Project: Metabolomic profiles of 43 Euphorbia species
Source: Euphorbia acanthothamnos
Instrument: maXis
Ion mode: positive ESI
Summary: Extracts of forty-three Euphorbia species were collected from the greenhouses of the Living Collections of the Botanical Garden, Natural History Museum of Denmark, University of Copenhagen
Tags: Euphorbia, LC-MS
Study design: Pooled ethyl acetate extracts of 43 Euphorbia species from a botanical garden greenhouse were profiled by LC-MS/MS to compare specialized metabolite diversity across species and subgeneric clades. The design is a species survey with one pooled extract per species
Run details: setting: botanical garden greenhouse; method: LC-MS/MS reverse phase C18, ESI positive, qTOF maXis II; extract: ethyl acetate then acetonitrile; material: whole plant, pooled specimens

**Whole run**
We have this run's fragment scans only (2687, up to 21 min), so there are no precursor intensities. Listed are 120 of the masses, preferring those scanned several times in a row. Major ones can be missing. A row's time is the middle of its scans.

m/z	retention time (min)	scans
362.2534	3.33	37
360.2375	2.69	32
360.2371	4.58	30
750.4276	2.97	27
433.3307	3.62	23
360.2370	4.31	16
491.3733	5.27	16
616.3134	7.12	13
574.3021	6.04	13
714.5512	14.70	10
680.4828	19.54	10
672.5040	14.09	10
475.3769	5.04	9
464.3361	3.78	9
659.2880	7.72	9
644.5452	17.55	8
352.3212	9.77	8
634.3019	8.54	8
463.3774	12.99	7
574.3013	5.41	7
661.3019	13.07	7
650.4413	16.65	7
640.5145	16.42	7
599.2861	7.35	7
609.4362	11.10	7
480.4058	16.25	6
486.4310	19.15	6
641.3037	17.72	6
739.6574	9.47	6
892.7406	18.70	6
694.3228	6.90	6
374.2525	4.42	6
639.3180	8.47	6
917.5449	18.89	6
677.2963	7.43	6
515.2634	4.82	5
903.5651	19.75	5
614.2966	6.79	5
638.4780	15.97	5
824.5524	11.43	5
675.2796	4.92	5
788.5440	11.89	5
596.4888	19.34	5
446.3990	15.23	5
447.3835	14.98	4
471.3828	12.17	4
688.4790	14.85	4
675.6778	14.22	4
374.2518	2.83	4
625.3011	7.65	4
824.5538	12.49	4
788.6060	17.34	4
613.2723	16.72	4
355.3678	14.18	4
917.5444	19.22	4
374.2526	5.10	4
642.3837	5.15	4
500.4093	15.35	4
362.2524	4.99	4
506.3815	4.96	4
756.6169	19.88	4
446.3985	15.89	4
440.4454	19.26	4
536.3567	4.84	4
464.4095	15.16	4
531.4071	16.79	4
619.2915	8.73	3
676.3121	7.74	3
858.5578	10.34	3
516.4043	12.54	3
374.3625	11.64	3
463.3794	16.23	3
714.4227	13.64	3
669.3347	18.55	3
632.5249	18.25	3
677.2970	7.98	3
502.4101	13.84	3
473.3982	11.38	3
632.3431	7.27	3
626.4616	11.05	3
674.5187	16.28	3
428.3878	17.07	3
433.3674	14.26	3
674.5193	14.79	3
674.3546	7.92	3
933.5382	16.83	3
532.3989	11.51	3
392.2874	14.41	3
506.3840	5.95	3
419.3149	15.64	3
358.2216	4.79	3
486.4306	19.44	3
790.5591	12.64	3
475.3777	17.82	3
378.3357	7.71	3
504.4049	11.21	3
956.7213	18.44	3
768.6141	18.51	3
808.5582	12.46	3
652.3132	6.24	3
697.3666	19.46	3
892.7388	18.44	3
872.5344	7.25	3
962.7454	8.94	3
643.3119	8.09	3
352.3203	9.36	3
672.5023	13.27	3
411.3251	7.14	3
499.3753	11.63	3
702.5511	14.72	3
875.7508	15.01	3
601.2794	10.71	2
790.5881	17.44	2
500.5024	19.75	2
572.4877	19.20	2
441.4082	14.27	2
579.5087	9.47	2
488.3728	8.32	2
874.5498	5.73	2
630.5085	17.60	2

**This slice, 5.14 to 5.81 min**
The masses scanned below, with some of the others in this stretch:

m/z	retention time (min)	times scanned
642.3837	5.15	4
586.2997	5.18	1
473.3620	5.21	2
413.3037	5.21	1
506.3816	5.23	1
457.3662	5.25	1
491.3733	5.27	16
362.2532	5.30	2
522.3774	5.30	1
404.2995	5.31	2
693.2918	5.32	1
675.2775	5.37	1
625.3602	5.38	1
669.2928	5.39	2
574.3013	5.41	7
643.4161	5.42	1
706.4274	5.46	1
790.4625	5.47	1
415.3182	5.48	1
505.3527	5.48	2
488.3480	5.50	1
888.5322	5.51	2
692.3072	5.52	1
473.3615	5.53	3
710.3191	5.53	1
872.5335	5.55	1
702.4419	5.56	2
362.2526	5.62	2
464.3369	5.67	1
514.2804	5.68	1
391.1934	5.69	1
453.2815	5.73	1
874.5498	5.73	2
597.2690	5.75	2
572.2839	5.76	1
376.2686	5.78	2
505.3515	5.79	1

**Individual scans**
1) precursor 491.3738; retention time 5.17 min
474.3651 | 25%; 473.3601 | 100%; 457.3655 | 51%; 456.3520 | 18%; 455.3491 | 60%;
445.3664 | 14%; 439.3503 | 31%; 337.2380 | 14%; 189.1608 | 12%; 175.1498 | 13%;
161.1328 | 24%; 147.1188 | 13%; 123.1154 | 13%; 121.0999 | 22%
Tentative composition C30H51O5+.

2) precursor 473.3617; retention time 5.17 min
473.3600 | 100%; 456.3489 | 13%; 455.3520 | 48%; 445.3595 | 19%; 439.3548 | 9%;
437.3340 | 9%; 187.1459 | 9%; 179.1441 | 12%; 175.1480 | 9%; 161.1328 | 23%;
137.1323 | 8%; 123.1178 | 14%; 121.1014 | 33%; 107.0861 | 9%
Composition C30H49O4+; not identified further.

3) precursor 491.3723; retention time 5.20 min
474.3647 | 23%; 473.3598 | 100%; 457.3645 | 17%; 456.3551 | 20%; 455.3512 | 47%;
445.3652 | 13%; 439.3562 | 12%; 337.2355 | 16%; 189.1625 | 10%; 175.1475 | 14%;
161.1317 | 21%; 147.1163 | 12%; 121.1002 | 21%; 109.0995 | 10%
Tentative composition C30H51O5+.
Assigned peaks:
  109.0995 C8H13+
  147.1163 C11H15+
  175.1475 C13H19+
  189.1625 C14H21+
  337.2355 C20H33O4+
  445.3652 C29H49O3+ (loss of CH2O2)
  473.3598 C30H49O4+ (loss of H2O)

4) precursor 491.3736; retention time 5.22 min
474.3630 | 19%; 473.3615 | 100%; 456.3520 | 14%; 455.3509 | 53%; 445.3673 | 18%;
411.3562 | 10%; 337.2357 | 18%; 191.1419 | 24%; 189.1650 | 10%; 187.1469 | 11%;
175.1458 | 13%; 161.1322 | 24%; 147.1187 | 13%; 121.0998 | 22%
Tentative composition C30H51O5+.
Assigned peaks:
  187.1469 C14H19+
  191.1419 C13H19O+
  337.2357 C20H33O4+
  455.3509 C30H47O3+ (loss of 2 H2O)
  473.3615 C30H49O4+ (loss of H2O)

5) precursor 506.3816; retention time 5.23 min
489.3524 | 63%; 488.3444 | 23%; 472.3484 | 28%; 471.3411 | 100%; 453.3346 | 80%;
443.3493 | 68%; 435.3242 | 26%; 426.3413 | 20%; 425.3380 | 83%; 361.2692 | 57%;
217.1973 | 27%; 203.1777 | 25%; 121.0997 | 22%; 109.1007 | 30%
C30H52NO5+; most likely C30H48O5 as [M+NH4]+. No structure assigned.
Assigned peaks:
  109.1007 C8H13+
  203.1777 C15H23+
  425.3380 C29H45O2+
  435.3242 C30H43O2+
  443.3493 C29H47O3+ (loss of CH5NO2)
  453.3346 C30H45O3+ (loss of 2 H2O + NH3)
  488.3444 C30H48O5+•
  489.3524 C30H49O5+ (loss of NH3)

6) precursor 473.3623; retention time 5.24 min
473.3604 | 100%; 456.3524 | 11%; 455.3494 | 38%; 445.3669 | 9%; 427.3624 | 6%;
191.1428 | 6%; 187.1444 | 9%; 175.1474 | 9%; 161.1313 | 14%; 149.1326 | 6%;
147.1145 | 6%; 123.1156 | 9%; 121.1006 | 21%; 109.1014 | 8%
C30H49O4+; most likely C30H48O4 as [M+H]+. No structure assigned.
Assigned peaks:
  109.1014 C8H13+
  123.1156 C9H15+
  175.1474 C13H19+
  455.3494 C30H47O3+ (loss of H2O)
  473.3604 precursor

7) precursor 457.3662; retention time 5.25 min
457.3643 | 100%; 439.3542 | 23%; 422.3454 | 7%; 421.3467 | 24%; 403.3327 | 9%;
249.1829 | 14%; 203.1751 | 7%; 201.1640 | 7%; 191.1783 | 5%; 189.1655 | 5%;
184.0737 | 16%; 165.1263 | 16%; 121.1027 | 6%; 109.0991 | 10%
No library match. No confident formula. Mass differences fit H2O to 439.3542, 3 H2O to 403.3327. Fragments with one fitting formula: 165.1263 C11H17O+.

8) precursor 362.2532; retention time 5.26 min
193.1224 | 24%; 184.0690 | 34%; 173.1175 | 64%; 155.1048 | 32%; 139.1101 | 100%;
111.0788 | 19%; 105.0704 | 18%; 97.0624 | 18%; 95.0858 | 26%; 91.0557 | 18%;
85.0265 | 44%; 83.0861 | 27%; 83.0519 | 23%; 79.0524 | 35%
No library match. No confident formula.

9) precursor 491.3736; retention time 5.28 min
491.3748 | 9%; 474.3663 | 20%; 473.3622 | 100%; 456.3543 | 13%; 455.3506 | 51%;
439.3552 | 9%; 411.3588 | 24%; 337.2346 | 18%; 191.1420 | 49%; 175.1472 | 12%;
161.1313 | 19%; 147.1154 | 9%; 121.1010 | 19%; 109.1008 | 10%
Tentative composition C30H51O5+.
Assigned peaks:
  109.1008 C8H13+
  147.1154 C11H15+
  175.1472 C13H19+
  191.1420 C13H19O+
  337.2346 C20H33O4+
  411.3588 C29H47O+ (loss of CH4O4)
  455.3506 C30H47O3+ (loss of 2 H2O)
  491.3748 precursor

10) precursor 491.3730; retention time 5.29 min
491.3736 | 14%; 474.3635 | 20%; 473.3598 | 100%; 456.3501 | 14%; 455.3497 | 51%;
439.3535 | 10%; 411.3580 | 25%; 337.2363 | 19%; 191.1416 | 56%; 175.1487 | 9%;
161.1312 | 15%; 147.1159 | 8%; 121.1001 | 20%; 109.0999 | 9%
Tentative composition C30H51O5+.
Assigned peaks:
  109.0999 C8H13+
  147.1159 C11H15+
  191.1416 C13H19O+
  337.2363 C20H33O4+
  411.3580 C29H47O+ (loss of CH4O4)
  455.3497 C30H47O3+ (loss of 2 H2O)
  473.3598 C30H49O4+ (loss of H2O)
  491.3736 precursor

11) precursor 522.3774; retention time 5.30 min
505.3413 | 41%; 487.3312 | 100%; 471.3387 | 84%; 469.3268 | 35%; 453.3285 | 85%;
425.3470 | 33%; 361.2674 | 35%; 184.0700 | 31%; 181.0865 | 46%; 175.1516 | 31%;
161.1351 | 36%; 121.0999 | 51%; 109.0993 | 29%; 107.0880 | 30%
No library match. No confident formula.

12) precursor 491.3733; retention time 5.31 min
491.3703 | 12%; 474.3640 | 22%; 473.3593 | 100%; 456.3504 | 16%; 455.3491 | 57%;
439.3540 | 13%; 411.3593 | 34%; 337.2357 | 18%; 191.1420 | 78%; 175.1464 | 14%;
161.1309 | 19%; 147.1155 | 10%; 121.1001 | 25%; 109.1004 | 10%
Tentative composition C30H51O5+.
Assigned peaks:
  109.1004 C8H13+
  147.1155 C11H15+
  175.1464 C13H19+
  191.1420 C13H19O+
  337.2357 C20H33O4+
  411.3593 C29H47O+ (loss of CH4O4)
  455.3491 C30H47O3+ (loss of 2 H2O)
  473.3593 C30H49O4+ (loss of H2O)
  491.3703 precursor

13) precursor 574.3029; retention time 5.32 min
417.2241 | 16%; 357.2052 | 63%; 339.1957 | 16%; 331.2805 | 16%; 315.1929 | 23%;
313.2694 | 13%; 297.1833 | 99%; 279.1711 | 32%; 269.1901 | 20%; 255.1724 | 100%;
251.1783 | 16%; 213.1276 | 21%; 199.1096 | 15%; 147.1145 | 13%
C31H44NO9+; most likely C31H40O9 as [M+NH4]+. No structure assigned. Class: Prenol lipids.
Assigned peaks:
  199.1096 C14H15O+
  251.1783 C19H23+
  255.1724 C18H23O+
  297.1833 C20H25O2+
  315.1929 C20H27O3+
  357.2052 C22H29O4+
  417.2241 C24H33O6+

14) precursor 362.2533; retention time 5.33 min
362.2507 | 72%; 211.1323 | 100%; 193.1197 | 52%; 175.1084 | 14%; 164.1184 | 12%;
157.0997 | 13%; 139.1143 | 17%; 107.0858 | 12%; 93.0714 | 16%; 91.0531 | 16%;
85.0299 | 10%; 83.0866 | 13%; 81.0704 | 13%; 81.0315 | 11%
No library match. No confident formula. Fragments with one fitting formula: 157.0997 C12H13+, 91.0531 C7H7+. Commonly read as 91.0531 (benzyl or tropylium), though other structures fit.

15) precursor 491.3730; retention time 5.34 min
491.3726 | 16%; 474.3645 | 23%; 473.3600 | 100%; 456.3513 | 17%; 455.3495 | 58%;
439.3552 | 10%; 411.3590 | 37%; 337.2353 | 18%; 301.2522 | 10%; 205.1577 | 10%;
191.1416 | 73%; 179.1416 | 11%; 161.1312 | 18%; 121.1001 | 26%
Tentative composition C30H51O5+.
Assigned peaks:
  179.1416 C12H19O+
  191.1416 C13H19O+
  205.1577 C14H21O+
  337.2353 C20H33O4+
  411.3590 C29H47O+ (loss of CH4O4)
  455.3495 C30H47O3+ (loss of 2 H2O)
  473.3600 C30H49O4+ (loss of H2O)
  491.3726 precursor

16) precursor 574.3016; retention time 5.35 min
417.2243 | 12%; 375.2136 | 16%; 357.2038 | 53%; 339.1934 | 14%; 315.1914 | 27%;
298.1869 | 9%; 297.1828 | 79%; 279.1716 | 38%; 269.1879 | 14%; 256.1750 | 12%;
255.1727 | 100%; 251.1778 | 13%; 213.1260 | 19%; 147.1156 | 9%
C31H44NO9+; most likely C31H40O9 as [M+NH4]+. No structure assigned. Class: Prenol lipids.
Assigned peaks:
  147.1156 C11H15+
  213.1260 C15H17O+
  251.1778 C19H23+
  255.1727 C18H23O+
  269.1879 C19H25O+
  279.1716 C20H23O+
  297.1828 C20H25O2+
  339.1934 C22H27O3+
  357.2038 C22H29O4+
  375.2136 C22H31O5+
  417.2243 C24H33O6+

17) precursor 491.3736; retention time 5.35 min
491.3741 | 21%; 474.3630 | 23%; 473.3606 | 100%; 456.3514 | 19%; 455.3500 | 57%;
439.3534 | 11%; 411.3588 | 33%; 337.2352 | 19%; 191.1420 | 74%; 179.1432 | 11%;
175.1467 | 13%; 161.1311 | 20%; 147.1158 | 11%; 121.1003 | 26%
Tentative composition C30H51O5+.
Assigned peaks:
  147.1158 C11H15+
  175.1467 C13H19+
  191.1420 C13H19O+
  337.2352 C20H33O4+
  411.3588 C29H47O+ (loss of CH4O4)
  455.3500 C30H47O3+ (loss of 2 H2O)
  473.3606 C30H49O4+ (loss of H2O)
  491.3741 precursor

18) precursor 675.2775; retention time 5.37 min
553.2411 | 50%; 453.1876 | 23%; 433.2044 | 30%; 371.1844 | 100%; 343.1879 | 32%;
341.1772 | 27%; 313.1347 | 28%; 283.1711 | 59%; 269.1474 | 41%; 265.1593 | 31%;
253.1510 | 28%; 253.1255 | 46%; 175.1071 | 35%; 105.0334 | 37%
Tentative composition C38H43O11+.

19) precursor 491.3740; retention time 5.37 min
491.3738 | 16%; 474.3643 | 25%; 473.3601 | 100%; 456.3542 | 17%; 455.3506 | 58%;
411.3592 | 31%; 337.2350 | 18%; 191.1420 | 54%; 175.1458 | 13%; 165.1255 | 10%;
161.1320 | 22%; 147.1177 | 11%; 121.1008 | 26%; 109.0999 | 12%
Tentative composition C30H51O5+.
Assigned peaks:
  109.0999 C8H13+
  165.1255 C11H17O+
  191.1420 C13H19O+
  337.2350 C20H33O4+
  411.3592 C29H47O+ (loss of CH4O4)
  455.3506 C30H47O3+ (loss of 2 H2O)
  473.3601 C30H49O4+ (loss of H2O)
  491.3738 precursor

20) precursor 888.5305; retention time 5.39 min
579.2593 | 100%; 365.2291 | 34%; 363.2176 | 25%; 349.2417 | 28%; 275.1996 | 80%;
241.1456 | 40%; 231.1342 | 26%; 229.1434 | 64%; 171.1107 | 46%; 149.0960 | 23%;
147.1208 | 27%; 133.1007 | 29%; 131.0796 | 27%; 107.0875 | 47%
Tentative composition C45H78NO16+.

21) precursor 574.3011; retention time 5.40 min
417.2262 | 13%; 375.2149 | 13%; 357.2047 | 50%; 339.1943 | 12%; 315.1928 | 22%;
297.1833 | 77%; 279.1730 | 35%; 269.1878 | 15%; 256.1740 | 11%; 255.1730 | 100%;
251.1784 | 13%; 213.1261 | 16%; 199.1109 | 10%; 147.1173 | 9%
C31H44NO9+; most likely C31H40O9 as [M+NH4]+. No structure assigned. Class: Prenol lipids.
Assigned peaks:
  199.1109 C14H15O+
  213.1261 C15H17O+
  251.1784 C19H23+
  255.1730 C18H23O+
  269.1878 C19H25O+
  279.1730 C20H23O+
  297.1833 C20H25O2+
  315.1928 C20H27O3+
  339.1943 C22H27O3+
  357.2047 C22H29O4+
  375.2149 C22H31O5+
  417.2262 C24H33O6+

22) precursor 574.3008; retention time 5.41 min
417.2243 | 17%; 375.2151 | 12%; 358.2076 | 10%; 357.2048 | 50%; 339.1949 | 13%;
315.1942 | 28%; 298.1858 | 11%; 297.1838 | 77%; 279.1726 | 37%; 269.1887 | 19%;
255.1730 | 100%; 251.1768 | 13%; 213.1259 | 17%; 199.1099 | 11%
C31H44NO9+; most likely C31H40O9 as [M+NH4]+. No structure assigned. Class: Prenol lipids.
Assigned peaks:
  199.1099 C14H15O+
  213.1259 C15H17O+
  251.1768 C19H23+
  255.1730 C18H23O+
  269.1887 C19H25O+
  279.1726 C20H23O+
  297.1838 C20H25O2+
  315.1942 C20H27O3+
  357.2048 C22H29O4+
  375.2151 C22H31O5+
  417.2243 C24H33O6+

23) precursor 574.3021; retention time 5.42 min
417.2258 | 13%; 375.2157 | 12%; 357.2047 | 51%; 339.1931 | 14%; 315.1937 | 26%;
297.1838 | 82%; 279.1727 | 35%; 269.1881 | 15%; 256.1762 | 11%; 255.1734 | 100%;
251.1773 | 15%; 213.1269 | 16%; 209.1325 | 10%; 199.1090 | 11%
C31H44NO9+; most likely C31H40O9 as [M+NH4]+. No structure assigned. Class: Prenol lipids.
Assigned peaks:
  213.1269 C15H17O+
  251.1773 C19H23+
  255.1734 C18H23O+
  269.1881 C19H25O+
  279.1727 C20H23O+
  297.1838 C20H25O2+
  315.1937 C20H27O3+
  339.1931 C22H27O3+
  357.2047 C22H29O4+
  375.2157 C22H31O5+
  417.2258 C24H33O6+

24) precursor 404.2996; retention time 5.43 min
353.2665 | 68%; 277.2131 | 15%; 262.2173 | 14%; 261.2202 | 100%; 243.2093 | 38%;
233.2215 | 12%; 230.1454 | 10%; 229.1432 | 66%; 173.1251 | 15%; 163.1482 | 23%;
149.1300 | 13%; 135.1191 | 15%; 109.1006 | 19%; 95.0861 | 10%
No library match. No confident formula. Fragments with one fitting formula: 109.1006 C8H13+.

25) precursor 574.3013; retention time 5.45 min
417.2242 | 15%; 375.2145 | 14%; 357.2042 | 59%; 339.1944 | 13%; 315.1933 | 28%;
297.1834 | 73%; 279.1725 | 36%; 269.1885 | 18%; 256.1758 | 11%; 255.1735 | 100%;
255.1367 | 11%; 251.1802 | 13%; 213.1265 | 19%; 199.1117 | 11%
C31H44NO9+; most likely C31H40O9 as [M+NH4]+. No structure assigned.
Assigned peaks:
  213.1265 C15H17O+
  255.1367 C17H19O2+
  255.1735 C18H23O+
  269.1885 C19H25O+
  279.1725 C20H23O+
  297.1834 C20H25O2+
  315.1933 C20H27O3+
  339.1944 C22H27O3+
  357.2042 C22H29O4+
  375.2145 C22H31O5+
  417.2242 C24H33O6+

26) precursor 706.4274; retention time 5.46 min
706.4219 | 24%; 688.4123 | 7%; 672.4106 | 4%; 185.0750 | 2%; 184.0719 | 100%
Tentative composition C35H65NO11P+.
Assigned peaks:
  184.0719 C5H15NO4P+
  688.4123 C35H63NO10P+ (loss of H2O)
  706.4219 precursor

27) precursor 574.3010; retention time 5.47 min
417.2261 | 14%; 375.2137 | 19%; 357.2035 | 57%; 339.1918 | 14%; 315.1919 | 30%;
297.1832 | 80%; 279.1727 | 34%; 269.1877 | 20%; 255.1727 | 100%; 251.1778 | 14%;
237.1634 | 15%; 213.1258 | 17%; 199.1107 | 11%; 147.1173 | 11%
C31H44NO9+; most likely C31H40O9 as [M+NH4]+. No structure assigned. Class: Prenol lipids.
Assigned peaks:
  199.1107 C14H15O+
  213.1258 C15H17O+
  251.1778 C19H23+
  255.1727 C18H23O+
  269.1877 C19H25O+
  279.1727 C20H23O+
  297.1832 C20H25O2+
  339.1918 C22H27O3+
  357.2035 C22H29O4+
  375.2137 C22H31O5+
  417.2261 C24H33O6+

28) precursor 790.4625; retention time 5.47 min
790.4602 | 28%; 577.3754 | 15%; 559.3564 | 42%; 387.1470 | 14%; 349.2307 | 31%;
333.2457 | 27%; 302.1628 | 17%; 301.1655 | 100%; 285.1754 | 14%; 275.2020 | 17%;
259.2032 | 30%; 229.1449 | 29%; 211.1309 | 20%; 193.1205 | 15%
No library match. No confident formula.

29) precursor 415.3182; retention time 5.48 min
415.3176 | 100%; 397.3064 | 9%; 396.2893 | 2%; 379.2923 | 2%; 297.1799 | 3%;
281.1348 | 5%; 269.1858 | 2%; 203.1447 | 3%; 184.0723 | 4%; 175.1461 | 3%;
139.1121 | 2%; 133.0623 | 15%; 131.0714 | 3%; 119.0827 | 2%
Tentative composition C27H43O3+. A better scan would help confirm this.

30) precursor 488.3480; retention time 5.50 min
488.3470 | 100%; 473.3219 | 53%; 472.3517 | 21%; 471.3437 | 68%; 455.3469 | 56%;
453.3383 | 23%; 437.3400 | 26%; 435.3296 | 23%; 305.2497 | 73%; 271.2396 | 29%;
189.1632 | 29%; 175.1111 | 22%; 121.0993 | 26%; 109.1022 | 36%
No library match. No confident formula.

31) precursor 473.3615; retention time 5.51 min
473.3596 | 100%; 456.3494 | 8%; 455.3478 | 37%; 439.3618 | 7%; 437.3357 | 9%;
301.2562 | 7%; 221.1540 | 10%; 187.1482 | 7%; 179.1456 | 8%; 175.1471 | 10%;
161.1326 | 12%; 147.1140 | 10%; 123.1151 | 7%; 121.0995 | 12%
Composition C30H49O4+; not identified further. A better scan would help confirm this.

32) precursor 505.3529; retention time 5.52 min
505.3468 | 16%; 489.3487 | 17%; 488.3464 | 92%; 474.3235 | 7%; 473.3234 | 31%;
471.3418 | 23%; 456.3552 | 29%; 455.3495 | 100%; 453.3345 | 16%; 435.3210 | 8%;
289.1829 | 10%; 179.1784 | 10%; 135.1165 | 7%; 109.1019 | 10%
C30H49O6+; most likely C30H48O6 as [M+H]+. No structure assigned.

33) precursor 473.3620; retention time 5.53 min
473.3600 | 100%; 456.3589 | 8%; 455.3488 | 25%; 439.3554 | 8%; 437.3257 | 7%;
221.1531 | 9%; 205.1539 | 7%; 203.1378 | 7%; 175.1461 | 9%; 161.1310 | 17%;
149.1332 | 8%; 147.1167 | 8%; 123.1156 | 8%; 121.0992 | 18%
C30H49O4+; most likely C30H48O4 as [M+H]+. No structure assigned.
Assigned peaks:
  123.1156 C9H15+
  147.1167 C11H15+
  175.1461 C13H19+
  221.1531 C14H21O2+
  455.3488 C30H47O3+ (loss of H2O)
  456.3589 C30H48O3+•
  473.3600 precursor

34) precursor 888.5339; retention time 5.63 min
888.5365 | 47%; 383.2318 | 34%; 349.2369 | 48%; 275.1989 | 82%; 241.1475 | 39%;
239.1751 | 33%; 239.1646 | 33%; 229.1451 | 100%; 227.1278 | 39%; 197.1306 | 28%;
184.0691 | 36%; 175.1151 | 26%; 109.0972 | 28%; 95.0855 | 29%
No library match. No confident formula. Fragments with one fitting formula: 95.0855 C7H11+.

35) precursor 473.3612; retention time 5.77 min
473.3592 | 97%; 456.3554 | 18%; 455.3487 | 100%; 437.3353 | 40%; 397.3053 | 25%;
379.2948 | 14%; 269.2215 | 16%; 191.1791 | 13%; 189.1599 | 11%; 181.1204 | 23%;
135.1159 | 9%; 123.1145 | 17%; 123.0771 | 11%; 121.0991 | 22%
Tentative composition C30H49O4+. Another ion of the same compound would help confirm this.

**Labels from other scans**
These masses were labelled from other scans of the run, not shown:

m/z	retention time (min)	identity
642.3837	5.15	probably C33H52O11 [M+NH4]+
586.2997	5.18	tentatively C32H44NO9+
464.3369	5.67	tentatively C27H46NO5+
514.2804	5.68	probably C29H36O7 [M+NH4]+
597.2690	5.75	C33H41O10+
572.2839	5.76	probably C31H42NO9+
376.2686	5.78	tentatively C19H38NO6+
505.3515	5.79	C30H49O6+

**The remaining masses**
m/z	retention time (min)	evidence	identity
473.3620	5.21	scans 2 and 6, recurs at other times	probably C30H48O4 [M+H]+ (perhaps background, or a peak's tail)
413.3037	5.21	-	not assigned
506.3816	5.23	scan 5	probably C30H48O5 [M+NH4]+
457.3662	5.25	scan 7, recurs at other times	not assigned (perhaps background, or a peak's tail)
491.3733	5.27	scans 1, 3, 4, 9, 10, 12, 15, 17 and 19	tentatively C30H51O5+
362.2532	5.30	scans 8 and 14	not assigned
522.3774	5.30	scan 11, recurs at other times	not assigned (perhaps background, or a peak's tail)
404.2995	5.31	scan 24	not assigned
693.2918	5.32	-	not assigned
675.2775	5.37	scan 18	tentatively C38H43O11+
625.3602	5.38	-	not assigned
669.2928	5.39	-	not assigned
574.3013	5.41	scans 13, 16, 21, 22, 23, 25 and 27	probably C31H40O9 [M+NH4]+
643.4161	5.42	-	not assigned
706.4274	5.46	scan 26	tentatively C35H65NO11P+
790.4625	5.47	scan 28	not assigned
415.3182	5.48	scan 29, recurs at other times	tentatively C27H43O3+ (perhaps background, or a peak's tail)
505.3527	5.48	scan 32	probably C30H48O6 [M+H]+
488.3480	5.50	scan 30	not assigned
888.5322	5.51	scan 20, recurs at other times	tentatively C45H78NO16+ (perhaps background, or a peak's tail)
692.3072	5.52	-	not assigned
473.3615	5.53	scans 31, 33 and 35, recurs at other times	probably C30H48O4 [M+H]+ (perhaps background, or a peak's tail)
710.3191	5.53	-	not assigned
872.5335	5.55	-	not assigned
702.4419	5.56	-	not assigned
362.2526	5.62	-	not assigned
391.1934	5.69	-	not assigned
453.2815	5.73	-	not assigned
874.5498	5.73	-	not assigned